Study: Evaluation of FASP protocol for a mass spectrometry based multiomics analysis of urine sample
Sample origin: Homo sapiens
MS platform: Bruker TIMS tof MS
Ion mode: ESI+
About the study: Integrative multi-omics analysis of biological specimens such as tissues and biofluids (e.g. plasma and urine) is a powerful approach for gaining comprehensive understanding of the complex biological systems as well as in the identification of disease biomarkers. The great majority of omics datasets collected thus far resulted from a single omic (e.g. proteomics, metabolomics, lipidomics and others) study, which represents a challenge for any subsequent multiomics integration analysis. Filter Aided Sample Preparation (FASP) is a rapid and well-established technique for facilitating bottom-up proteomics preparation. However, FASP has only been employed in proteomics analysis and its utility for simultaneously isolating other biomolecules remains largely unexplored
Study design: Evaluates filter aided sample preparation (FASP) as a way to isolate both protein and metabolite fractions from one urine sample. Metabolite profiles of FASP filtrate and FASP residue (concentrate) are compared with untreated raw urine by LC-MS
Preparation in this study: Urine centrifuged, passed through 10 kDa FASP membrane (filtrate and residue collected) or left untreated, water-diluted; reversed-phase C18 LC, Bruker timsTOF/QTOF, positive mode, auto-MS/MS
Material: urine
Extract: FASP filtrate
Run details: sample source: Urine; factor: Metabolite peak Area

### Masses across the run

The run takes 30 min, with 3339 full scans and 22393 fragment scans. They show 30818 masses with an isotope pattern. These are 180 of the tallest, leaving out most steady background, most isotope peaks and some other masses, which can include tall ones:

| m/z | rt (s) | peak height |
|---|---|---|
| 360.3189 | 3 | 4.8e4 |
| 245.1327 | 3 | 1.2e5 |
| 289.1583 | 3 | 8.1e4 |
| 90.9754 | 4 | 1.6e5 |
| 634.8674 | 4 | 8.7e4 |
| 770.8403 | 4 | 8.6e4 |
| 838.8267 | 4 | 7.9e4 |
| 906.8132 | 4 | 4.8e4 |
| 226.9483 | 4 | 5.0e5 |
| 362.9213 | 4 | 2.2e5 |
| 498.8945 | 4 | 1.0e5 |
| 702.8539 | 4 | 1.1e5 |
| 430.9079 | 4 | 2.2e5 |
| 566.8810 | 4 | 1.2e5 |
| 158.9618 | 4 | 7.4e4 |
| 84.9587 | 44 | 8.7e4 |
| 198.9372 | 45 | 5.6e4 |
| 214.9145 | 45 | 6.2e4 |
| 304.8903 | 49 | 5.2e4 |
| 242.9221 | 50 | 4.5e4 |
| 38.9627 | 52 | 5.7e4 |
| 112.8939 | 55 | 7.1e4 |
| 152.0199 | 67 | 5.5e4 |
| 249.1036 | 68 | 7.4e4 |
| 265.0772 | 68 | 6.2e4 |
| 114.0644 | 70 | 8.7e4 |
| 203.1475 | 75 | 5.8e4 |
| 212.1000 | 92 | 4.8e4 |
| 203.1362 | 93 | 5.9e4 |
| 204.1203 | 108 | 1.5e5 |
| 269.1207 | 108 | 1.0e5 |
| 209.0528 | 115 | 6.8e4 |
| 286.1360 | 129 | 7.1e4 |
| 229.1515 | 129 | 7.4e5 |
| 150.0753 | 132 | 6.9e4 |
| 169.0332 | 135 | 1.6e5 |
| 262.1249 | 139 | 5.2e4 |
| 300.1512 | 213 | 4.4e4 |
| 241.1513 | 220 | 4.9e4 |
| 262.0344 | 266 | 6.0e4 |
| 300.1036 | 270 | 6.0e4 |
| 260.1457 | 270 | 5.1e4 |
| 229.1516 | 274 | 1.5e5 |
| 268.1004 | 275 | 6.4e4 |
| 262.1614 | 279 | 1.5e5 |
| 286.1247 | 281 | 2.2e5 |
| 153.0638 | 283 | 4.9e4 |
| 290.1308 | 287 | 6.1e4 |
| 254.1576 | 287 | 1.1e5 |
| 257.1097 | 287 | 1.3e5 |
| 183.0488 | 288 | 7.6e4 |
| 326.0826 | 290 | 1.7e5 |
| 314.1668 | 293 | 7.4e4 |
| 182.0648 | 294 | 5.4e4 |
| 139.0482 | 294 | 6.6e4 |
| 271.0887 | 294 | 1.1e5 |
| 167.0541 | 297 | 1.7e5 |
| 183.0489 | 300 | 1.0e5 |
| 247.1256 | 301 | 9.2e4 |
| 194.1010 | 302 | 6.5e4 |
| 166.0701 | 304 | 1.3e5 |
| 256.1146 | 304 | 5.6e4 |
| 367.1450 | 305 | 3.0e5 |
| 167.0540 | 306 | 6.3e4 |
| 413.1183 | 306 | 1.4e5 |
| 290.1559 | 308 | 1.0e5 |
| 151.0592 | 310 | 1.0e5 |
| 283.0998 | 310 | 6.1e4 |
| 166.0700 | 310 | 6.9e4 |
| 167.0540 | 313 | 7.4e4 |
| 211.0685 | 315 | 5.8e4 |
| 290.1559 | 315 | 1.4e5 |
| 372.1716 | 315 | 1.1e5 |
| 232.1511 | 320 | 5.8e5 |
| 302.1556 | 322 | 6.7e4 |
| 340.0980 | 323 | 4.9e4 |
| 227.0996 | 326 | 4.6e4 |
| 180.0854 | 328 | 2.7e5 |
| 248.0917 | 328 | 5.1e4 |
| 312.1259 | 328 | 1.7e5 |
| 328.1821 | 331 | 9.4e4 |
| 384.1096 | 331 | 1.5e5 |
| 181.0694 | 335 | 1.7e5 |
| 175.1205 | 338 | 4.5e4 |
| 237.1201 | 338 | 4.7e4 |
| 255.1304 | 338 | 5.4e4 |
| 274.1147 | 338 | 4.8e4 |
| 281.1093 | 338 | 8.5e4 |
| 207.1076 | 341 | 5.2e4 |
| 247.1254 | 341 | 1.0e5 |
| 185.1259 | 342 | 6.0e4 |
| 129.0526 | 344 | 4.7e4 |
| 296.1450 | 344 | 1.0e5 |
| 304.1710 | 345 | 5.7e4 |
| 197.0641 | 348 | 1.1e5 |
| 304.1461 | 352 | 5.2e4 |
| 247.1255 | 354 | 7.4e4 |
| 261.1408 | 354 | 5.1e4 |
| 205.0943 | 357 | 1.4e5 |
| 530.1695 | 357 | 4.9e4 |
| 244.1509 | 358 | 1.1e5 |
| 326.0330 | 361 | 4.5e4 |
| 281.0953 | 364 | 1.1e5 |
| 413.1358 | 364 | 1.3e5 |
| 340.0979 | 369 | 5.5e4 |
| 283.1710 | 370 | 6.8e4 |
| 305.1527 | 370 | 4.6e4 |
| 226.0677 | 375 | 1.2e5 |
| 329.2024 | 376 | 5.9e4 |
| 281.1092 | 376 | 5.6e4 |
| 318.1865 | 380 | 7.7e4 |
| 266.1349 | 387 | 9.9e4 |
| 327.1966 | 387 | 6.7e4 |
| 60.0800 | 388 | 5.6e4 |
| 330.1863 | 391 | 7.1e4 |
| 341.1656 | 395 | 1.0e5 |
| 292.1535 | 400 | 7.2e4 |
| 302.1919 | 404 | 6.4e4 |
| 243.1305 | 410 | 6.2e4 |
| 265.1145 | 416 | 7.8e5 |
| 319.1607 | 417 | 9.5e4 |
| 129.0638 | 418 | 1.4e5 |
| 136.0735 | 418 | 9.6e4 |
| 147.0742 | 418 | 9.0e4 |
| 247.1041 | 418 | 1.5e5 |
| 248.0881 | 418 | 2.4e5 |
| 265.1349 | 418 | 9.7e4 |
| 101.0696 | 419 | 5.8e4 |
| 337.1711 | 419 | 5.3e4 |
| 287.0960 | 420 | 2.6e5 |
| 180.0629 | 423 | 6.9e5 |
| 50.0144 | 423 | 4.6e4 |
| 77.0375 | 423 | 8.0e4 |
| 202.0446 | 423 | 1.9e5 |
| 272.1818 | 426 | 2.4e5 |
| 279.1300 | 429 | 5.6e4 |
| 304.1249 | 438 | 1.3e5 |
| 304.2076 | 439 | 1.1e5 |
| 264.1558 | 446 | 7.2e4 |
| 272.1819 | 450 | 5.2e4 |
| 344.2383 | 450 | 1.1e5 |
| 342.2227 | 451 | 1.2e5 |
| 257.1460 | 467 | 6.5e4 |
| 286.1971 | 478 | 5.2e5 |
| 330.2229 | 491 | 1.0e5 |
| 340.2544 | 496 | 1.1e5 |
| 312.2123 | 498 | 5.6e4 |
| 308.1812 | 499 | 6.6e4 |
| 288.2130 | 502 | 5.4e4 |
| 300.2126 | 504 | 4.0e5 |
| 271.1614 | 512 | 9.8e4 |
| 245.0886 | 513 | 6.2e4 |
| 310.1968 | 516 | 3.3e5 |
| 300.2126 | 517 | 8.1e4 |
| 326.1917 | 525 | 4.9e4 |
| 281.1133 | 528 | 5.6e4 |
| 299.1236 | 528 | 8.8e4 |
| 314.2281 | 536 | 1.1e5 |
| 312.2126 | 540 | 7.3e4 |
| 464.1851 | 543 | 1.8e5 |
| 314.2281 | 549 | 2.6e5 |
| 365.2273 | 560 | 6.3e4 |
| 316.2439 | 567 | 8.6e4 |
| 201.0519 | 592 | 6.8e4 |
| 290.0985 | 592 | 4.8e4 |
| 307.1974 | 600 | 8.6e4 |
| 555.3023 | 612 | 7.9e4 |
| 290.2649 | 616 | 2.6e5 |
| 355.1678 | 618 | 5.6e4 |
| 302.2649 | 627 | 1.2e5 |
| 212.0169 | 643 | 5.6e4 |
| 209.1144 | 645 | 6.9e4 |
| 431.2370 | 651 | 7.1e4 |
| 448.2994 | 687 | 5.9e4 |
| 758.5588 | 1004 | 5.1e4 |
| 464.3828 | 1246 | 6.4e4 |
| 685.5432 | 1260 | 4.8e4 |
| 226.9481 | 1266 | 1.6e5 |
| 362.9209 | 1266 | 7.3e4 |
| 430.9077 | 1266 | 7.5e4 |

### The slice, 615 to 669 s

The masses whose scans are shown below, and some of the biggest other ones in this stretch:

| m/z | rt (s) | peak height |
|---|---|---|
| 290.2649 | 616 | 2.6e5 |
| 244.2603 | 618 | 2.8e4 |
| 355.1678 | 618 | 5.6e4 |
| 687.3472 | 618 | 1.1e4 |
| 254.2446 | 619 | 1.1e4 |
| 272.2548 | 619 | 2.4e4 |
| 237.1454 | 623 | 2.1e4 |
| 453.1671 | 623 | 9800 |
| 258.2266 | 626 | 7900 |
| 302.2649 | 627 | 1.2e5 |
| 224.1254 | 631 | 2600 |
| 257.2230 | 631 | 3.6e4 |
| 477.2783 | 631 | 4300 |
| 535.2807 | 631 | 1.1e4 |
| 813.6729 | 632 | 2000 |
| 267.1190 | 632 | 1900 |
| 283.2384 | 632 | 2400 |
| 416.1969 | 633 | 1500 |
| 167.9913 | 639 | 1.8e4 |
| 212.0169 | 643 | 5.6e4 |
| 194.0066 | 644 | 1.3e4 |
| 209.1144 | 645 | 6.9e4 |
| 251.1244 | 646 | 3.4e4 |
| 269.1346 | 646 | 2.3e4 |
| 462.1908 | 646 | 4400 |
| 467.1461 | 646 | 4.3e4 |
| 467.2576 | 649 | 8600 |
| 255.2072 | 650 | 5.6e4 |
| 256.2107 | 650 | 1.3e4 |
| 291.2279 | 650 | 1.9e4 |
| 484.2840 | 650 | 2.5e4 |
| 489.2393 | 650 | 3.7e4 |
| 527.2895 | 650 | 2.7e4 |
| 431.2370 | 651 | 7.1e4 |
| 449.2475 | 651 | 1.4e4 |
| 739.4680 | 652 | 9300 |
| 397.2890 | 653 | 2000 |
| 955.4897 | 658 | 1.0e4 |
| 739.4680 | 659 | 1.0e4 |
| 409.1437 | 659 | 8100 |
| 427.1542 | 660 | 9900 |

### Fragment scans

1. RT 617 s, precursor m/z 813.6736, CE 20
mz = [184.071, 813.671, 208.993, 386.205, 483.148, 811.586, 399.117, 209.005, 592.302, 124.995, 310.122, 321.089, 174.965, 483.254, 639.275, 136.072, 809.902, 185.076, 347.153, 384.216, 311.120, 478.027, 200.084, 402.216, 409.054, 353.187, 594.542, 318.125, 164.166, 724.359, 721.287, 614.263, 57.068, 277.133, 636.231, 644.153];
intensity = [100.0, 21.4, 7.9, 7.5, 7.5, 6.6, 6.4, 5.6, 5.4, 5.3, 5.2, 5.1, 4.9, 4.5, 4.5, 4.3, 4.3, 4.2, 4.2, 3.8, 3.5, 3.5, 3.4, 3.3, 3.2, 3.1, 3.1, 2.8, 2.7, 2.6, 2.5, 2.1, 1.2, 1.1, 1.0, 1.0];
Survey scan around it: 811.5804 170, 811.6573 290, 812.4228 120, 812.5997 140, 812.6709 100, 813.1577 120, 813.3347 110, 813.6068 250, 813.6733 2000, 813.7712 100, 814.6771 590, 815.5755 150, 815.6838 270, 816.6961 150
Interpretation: Probably SM 42:2;O2, C47H93N2O6P, as [M+H]+. (p = 0.75).
Peaks: 813.671 C47H94N2O6P+ precursor | 208.993 C4H6N2O6P+ | 184.071 C5H15NO4P+

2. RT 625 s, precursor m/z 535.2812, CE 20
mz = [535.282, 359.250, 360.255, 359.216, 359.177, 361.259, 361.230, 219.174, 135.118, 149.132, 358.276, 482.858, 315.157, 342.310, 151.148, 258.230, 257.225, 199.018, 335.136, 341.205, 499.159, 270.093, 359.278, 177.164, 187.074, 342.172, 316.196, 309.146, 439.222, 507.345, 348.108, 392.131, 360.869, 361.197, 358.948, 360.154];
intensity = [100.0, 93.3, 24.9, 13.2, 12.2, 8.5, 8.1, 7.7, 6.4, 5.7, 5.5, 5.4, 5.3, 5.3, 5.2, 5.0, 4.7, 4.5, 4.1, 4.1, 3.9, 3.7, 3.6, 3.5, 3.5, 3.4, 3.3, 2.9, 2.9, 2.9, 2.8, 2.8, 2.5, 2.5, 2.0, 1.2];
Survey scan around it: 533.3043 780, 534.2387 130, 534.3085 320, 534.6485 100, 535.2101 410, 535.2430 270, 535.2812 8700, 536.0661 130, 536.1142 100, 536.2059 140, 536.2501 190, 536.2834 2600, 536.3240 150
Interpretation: Best ion formula, uncertain: C27H44NaO9+. A better scan would help confirm this. (p = 0.87).
Peaks: 535.282 C27H44NaO9+ precursor | 361.230 C20H34NaO4+ | 359.250 C21H36NaO3+ | 341.205 C20H30NaO3+ | 315.157 C17H24NaO4+ | 219.174 C15H23O+ | 151.148 C11H19+ | 149.132 C11H17+

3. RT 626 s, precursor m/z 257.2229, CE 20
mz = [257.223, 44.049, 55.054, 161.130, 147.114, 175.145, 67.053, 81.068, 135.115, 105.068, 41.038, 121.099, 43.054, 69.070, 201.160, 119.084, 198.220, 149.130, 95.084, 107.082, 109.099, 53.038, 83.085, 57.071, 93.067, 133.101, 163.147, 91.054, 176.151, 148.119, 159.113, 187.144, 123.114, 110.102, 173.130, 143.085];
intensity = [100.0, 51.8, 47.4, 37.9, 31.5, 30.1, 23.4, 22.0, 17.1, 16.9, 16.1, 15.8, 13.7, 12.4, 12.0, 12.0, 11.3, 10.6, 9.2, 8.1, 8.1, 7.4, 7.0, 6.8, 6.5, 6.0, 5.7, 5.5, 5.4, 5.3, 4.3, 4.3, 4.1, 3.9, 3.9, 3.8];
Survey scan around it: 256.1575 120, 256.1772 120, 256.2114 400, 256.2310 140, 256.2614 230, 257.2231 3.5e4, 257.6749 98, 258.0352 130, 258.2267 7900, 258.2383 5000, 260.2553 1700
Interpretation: Best ion formula, uncertain: C19H29+. (p = 0.79).
Peaks: 257.223 C19H29+ precursor | 175.145 C13H19+ loss of C6H10 | 173.130 C13H17+ loss of C6H12 | 163.147 C12H19+ loss of C7H10 | 161.130 C12H17+ loss of C7H12 | 149.130 C11H17+ | 147.114 C11H15+ | 143.085 C11H11+ | 135.115 C10H15+ | 133.101 C10H13+ | 123.114 C9H15+ | 121.099 C9H13+ | 119.084 C9H11+ | 109.099 C8H13+ | 105.068 C8H9+ | 95.084 C7H11+ | 91.054 C7H7+ | 83.085 C6H11+ | 81.068 C6H9+ | 69.070 C5H9+ | 67.053 C5H7+ | 57.071 C4H9+ | 55.054 C4H7+ | 53.038 C4H5+ | 43.054 C3H7+ | 41.038 C3H5+

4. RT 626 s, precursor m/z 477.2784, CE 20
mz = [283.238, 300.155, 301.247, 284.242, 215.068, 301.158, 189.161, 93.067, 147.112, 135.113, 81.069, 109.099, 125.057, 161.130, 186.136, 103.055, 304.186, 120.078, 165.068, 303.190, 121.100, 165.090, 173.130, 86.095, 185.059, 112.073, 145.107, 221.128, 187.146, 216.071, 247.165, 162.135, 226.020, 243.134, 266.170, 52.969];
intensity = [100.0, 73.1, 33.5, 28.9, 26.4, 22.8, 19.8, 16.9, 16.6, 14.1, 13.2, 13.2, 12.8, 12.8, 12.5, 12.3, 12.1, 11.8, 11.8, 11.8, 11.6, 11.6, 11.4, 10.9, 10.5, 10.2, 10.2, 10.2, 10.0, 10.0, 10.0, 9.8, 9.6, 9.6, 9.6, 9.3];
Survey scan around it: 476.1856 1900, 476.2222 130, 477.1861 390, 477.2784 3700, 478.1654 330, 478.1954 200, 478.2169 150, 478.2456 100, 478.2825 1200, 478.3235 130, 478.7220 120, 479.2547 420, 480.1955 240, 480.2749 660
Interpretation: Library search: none. No formula scored well. Losses from the precursor: C6H8O6 to 301.247. By mass alone: 86.095 C5H12N+.

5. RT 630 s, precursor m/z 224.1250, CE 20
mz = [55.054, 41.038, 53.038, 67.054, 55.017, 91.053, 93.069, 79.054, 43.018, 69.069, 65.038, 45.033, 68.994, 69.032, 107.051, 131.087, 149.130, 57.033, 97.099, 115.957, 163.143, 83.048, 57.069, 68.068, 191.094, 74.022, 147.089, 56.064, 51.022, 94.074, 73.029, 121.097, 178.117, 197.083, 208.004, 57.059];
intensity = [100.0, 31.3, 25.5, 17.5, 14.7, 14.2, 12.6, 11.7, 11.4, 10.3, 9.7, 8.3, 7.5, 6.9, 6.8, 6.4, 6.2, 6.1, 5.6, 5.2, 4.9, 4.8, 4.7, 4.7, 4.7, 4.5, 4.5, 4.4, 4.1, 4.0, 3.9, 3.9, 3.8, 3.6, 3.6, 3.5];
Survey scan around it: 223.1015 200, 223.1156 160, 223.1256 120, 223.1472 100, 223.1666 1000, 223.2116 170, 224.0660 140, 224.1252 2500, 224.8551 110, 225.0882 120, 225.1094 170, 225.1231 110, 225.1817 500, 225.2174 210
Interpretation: Ion formula C12H18NO3+; adduct and structure open. A better scan would help confirm this. (p = 0.94).
Peaks: 97.099 C7H13+ | 93.069 C7H9+ | 91.053 C7H7+ | 83.048 C5H7O+ | 79.054 C6H7+ | 74.022 C2H4NO2+ | 69.069 C5H9+ | 69.032 C4H5O+ | 67.054 C5H7+ | 65.038 C5H5+ | 57.069 C4H9+ | 57.033 C3H5O+ | 55.054 C4H7+ | 55.017 C3H3O+ | 53.038 C4H5+ | 51.022 C4H3+ | 45.033 C2H5O+ | 43.018 C2H3O+ | 41.038 C3H5+

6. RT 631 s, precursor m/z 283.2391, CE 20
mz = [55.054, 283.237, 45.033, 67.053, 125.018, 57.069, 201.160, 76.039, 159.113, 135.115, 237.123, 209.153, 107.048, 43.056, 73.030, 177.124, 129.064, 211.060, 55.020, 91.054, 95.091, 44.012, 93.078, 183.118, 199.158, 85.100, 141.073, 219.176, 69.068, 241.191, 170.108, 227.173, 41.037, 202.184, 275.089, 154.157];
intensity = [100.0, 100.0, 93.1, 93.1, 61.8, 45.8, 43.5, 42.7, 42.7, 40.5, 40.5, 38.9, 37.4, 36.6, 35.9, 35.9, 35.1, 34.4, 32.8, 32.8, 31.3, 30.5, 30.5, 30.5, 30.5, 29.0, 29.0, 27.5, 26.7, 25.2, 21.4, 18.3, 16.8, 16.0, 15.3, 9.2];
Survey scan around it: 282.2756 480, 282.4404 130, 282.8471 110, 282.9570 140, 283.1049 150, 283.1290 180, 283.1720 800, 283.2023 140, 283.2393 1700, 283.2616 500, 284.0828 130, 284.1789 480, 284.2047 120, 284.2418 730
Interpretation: Best ion formula, uncertain: C21H31+. This ion alone may not settle the call. Some main peaks are unassigned, so the spectrum may be mixed. The spectrum may be mixed.

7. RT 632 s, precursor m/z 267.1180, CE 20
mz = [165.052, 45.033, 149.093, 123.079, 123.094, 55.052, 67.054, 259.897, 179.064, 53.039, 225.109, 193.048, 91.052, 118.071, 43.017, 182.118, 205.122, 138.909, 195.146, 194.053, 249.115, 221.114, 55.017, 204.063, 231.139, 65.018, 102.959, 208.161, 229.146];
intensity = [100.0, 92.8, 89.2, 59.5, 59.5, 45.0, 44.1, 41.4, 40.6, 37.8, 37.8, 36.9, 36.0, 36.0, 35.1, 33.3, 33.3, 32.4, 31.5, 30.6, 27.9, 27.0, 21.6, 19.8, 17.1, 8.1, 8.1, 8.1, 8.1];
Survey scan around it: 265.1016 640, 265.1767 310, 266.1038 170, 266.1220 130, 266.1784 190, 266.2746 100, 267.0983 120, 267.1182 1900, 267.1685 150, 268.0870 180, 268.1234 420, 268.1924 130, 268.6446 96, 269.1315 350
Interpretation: Best ion formula, uncertain: C14H19O5+. A better scan would help confirm this. (p = 0.80).
Peaks: 225.109 C12H17O4+ loss of C2H2O | 221.114 C13H17O3+ loss of CH2O2 | 205.122 C13H17O2+ loss of CH2O3 | 193.048 C10H9O4+ loss of C4H10O | 165.052 C9H9O3+ | 123.079 C8H11O+ | 91.052 C7H7+ | 67.054 C5H7+ | 55.017 C3H3O+ | 53.039 C4H5+ | 45.033 C2H5O+ | 43.017 C2H3O+

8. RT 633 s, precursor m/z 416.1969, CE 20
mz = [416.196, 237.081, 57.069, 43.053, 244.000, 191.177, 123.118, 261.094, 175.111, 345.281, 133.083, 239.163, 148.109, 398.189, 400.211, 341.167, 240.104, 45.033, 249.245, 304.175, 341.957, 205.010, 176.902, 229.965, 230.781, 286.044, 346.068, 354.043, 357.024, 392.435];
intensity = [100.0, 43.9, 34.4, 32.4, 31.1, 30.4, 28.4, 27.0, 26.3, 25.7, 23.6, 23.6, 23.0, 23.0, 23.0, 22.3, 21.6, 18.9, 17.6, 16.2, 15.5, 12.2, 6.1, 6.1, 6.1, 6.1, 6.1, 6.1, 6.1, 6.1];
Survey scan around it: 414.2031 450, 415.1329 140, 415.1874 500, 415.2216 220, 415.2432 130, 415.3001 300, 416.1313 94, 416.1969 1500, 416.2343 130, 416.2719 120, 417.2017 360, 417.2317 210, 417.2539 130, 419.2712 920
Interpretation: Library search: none. Ranked ion formulas (unconfirmed): C18H30N3O8+, score 0.09. Losses from the precursor: H2O to 398.189, C2H5NO2 to 341.167. By mass alone: 57.069 C4H9+, 45.033 C2H5O+, 43.053 C3H7+.

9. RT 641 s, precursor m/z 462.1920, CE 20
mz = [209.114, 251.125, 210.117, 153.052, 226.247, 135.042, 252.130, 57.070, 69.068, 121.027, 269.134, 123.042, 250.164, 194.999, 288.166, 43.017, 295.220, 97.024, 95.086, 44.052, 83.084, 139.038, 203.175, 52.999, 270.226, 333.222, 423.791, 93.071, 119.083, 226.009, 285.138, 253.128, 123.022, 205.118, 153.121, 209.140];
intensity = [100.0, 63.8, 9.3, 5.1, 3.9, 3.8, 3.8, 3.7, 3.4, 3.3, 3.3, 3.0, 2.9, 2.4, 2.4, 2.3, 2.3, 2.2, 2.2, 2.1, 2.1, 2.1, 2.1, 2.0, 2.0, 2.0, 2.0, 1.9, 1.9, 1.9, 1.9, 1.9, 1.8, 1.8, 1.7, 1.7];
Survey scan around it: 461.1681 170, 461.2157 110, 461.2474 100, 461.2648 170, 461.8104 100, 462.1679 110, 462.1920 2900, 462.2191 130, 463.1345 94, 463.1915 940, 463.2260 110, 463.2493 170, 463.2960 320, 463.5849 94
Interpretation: Likely formula C20H28O11 ([M+NH4]+, ion C20H32NO11+). (p = 0.95).
Peaks: 251.125 C14H19O4+ | 209.114 C12H17O3+ | 153.052 C8H9O3+

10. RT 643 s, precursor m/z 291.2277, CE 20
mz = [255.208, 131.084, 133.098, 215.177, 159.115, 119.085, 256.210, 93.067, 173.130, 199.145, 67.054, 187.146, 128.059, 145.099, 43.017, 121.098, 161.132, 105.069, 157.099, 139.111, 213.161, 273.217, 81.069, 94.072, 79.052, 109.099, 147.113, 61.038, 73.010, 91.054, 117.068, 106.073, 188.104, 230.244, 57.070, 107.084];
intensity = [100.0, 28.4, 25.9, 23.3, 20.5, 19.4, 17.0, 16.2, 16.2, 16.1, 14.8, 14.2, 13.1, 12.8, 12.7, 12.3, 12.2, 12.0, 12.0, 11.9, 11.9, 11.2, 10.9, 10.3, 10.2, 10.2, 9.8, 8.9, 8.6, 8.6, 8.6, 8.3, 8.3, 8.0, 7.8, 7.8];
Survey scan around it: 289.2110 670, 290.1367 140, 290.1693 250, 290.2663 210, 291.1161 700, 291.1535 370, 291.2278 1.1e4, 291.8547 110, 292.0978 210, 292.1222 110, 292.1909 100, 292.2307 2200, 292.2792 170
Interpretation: Likely formula C19H30O2 ([M+H]+, ion C19H31O2+). (p = 0.91). Likely class: Steroids and steroid derivatives.
Candidates for C19H30O2 [M+H]+, with the chance of each: Androsterone, CC12CCC3C(CCC4CC(O)CCC43C)C1CCC2=O 0.11 | CC12CCC(O)CC1CCC1C3CCC(=O)CC3CCC12 0.06 | 3-Hydroxyandrostan-16-one, CC12CCC3C(CCC4CC(O)CCC43C)C1CC(=O)C2 0.06 | CC12CCC3C(CCC4(C)C(=O)CCC34)C1CCC(O)C2 0.03 | other 0.74
Peaks: 273.217 C19H29O+ loss of H2O | 255.208 C19H27+ loss of 2 H2O | 215.177 C16H23+ loss of C3H8O2 | 213.161 C16H21+ | 187.146 C14H19+ | 173.130 C13H17+ | 161.132 C12H17+ | 159.115 C12H15+ | 157.099 C12H13+ | 145.099 C11H13+ | 139.111 C9H15O+ | 131.084 C10H11+ | 119.085 C9H11+ | 117.068 C9H9+ | 109.099 C8H13+ | 107.084 C8H11+ | 105.069 C8H9+ | 91.054 C7H7+ | 81.069 C6H9+ | 79.052 C6H7+ | 67.054 C5H7+ | 57.070 C4H9+ | 43.017 C2H3O+

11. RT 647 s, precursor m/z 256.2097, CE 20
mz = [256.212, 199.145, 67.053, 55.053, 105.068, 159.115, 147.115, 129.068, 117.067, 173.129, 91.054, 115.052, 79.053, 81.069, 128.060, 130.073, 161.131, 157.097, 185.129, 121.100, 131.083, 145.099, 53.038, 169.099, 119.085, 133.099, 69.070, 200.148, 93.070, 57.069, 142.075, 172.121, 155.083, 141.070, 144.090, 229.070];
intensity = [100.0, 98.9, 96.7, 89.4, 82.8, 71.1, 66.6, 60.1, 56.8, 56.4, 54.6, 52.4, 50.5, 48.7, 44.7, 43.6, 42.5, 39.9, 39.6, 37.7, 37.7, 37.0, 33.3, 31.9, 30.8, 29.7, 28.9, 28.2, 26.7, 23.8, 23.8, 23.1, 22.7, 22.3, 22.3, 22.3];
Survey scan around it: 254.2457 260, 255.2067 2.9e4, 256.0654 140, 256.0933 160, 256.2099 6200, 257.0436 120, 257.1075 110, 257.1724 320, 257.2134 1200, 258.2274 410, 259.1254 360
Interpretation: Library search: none. No formula scored well. By mass alone: 69.070 C5H9+, 57.069 C4H9+, 55.053 C4H7+.

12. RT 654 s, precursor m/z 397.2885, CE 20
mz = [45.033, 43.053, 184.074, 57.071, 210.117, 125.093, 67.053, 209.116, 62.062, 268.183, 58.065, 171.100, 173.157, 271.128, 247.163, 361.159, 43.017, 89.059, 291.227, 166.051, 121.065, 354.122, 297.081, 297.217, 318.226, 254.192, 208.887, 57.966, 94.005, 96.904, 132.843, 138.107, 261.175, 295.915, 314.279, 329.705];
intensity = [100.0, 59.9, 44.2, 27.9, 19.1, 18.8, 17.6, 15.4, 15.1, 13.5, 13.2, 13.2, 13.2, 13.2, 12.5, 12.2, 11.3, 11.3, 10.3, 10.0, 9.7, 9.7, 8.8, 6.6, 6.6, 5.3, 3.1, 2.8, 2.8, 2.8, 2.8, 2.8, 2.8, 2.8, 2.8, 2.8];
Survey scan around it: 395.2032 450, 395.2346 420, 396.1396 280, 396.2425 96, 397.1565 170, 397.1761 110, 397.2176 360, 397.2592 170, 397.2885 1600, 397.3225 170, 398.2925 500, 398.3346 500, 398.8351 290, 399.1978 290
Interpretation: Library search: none. No formula scored well. By mass alone: 89.059 C4H9O2+, 58.065 C3H8N+, 57.071 C4H9+, 45.033 C2H5O+, 43.053 C3H7+, 43.017 C2H3O+.

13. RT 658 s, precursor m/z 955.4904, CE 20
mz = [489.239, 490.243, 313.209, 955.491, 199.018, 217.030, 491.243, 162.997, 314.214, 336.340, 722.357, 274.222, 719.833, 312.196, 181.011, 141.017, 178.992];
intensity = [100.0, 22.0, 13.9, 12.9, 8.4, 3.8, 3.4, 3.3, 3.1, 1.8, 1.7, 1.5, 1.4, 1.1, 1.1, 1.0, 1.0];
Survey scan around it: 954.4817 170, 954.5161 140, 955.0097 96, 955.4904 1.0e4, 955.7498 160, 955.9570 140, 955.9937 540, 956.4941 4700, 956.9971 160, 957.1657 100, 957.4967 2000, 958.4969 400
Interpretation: Ion formula C50H76NaO16+; adduct and structure open. (p = 0.98). Likely class: Steroids and steroid derivatives.
Peaks: 955.491 C50H76NaO16+ precursor | 313.209 C19H30NaO2+

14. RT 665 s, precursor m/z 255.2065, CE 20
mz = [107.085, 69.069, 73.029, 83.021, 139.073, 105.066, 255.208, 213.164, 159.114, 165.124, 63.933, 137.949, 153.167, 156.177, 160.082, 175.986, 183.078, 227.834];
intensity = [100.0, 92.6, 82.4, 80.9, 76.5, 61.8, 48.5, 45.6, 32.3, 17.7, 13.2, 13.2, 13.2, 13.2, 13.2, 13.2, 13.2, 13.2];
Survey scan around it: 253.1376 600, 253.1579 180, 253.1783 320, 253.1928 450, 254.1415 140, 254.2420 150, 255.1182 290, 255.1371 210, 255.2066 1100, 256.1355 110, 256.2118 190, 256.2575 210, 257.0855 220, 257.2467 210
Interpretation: This mass peaks at the same time as that of scan 10, and together they fit one molecule, C19H30O2, as [M+H]+ there and [M+H-2H2O]+ here. From this scan alone: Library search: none. Ranked ion formulas (unconfirmed): C14H27N2O2+, score 0.30. By mass alone: 73.029 C3H5O2+, 69.069 C5H9+.

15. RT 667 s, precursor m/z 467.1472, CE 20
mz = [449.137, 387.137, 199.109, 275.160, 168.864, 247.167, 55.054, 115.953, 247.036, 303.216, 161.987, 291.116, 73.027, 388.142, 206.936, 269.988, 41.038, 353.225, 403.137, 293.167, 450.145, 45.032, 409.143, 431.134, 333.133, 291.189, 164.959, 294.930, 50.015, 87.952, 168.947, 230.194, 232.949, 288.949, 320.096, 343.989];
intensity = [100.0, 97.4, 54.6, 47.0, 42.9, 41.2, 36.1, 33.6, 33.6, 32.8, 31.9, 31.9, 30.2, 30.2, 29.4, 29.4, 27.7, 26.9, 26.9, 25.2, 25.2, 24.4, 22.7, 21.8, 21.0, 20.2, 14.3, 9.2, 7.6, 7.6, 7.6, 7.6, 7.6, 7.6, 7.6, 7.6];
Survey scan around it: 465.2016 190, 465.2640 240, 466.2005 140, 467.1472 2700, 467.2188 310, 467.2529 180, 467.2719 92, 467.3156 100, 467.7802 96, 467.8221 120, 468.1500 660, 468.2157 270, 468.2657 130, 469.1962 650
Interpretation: This mass peaks at the same time as that of scan 9, and the two masses fit one molecule, C20H28O11, as [M+NH4]+ there and [M+Na]+ here. From this scan alone: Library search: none. No formula scored well. Losses from the precursor: H2O to 449.137, C6H8O6 to 291.116. By mass alone: 73.027 C3H5O2+, 55.054 C4H7+, 45.032 C2H5O+, 41.038 C3H5+.

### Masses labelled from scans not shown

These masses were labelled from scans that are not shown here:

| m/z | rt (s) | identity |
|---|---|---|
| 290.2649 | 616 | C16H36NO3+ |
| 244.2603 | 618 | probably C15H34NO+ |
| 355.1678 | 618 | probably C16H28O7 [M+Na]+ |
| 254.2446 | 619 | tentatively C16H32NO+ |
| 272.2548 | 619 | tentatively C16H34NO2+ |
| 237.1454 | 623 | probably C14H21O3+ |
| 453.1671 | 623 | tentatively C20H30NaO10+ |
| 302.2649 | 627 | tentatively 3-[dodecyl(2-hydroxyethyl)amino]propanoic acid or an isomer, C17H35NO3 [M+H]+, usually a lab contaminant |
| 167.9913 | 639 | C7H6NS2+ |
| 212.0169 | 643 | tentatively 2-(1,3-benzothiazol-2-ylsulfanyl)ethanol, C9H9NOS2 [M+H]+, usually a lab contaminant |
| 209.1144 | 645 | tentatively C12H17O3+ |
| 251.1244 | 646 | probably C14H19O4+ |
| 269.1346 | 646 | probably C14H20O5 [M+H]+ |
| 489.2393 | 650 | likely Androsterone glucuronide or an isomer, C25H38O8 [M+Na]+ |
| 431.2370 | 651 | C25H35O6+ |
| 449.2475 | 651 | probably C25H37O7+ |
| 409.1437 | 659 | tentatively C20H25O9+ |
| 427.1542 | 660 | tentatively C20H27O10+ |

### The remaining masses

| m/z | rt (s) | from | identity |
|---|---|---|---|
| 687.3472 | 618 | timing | probably [2M+Na]+ of the molecule that gives 355.1678 (C16H28O7) |
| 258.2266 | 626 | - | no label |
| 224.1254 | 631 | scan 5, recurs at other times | probably C12H18NO3+ (perhaps background, or a peak's tail) |
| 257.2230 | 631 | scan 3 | tentatively C19H29+ |
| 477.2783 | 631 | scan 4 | no label |
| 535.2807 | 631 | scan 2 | tentatively C27H44NaO9+ |
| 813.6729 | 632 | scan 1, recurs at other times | likely SM 42:2;O2, C47H93N2O6P [M+H]+ (perhaps background, or a peak's tail) |
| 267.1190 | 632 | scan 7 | tentatively C14H19O5+ |
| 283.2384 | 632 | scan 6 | tentatively C21H31+ (the spectrum may be mixed) |
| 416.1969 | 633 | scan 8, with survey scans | probably an isotope peak of 414.2068 |
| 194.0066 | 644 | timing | probably [M+H-H2O]+ of the molecule that gives 212.0169 (tentatively 2-(1,3-benzothiazol-2-ylsulfanyl)ethanol), usually a lab contaminant |
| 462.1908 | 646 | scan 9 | probably C20H28O11 [M+NH4]+ |
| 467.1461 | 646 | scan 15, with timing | probably [M+Na]+ of the molecule that gives 462.1908 (C20H28O11) |
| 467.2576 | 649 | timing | probably [M+H]+ of the molecule that gives 489.2393 (likely Androsterone glucuronide or an isomer) |
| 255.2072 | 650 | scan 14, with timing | probably [M+H-2H2O]+ of the molecule that gives 291.2279 (C19H30O2) |
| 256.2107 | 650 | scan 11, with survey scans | probably an isotope peak of 255.2072 |
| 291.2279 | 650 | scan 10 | probably C19H30O2 [M+H]+ |
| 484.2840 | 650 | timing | probably [M+NH4]+ of the molecule that gives 489.2393 (likely Androsterone glucuronide or an isomer) |
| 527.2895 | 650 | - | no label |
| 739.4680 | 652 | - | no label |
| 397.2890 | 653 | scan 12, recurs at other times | no label (perhaps background, or a peak's tail) |
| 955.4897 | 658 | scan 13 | C50H76NaO16+ |
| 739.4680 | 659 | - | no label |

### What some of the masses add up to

- At 618 s, 2 masses probably come from one molecule, C16H28O7: 355.1678 [M+Na]+ and 687.3472 [2M+Na]+.
- At 643 s, 2 masses probably come from one molecule, tentatively 2-(1,3-benzothiazol-2-ylsulfanyl)ethanol (C9H9NOS2), usually a lab contaminant: 212.0169 [M+H]+ and 194.0066 [M+H-H2O]+.
- At 646 s, 2 masses probably come from one molecule, C20H28O11: 462.1908 [M+NH4]+ and 467.1461 [M+Na]+.
- At 650 s, 3 masses probably come from one molecule, likely Androsterone glucuronide or an isomer (C25H38O8): 489.2393 [M+Na]+, 467.2576 [M+H]+ and 484.2840 [M+NH4]+.
- At 650 s, 2 masses probably come from one molecule, C19H30O2: 291.2279 [M+H]+ and 255.2072 [M+H-2H2O]+.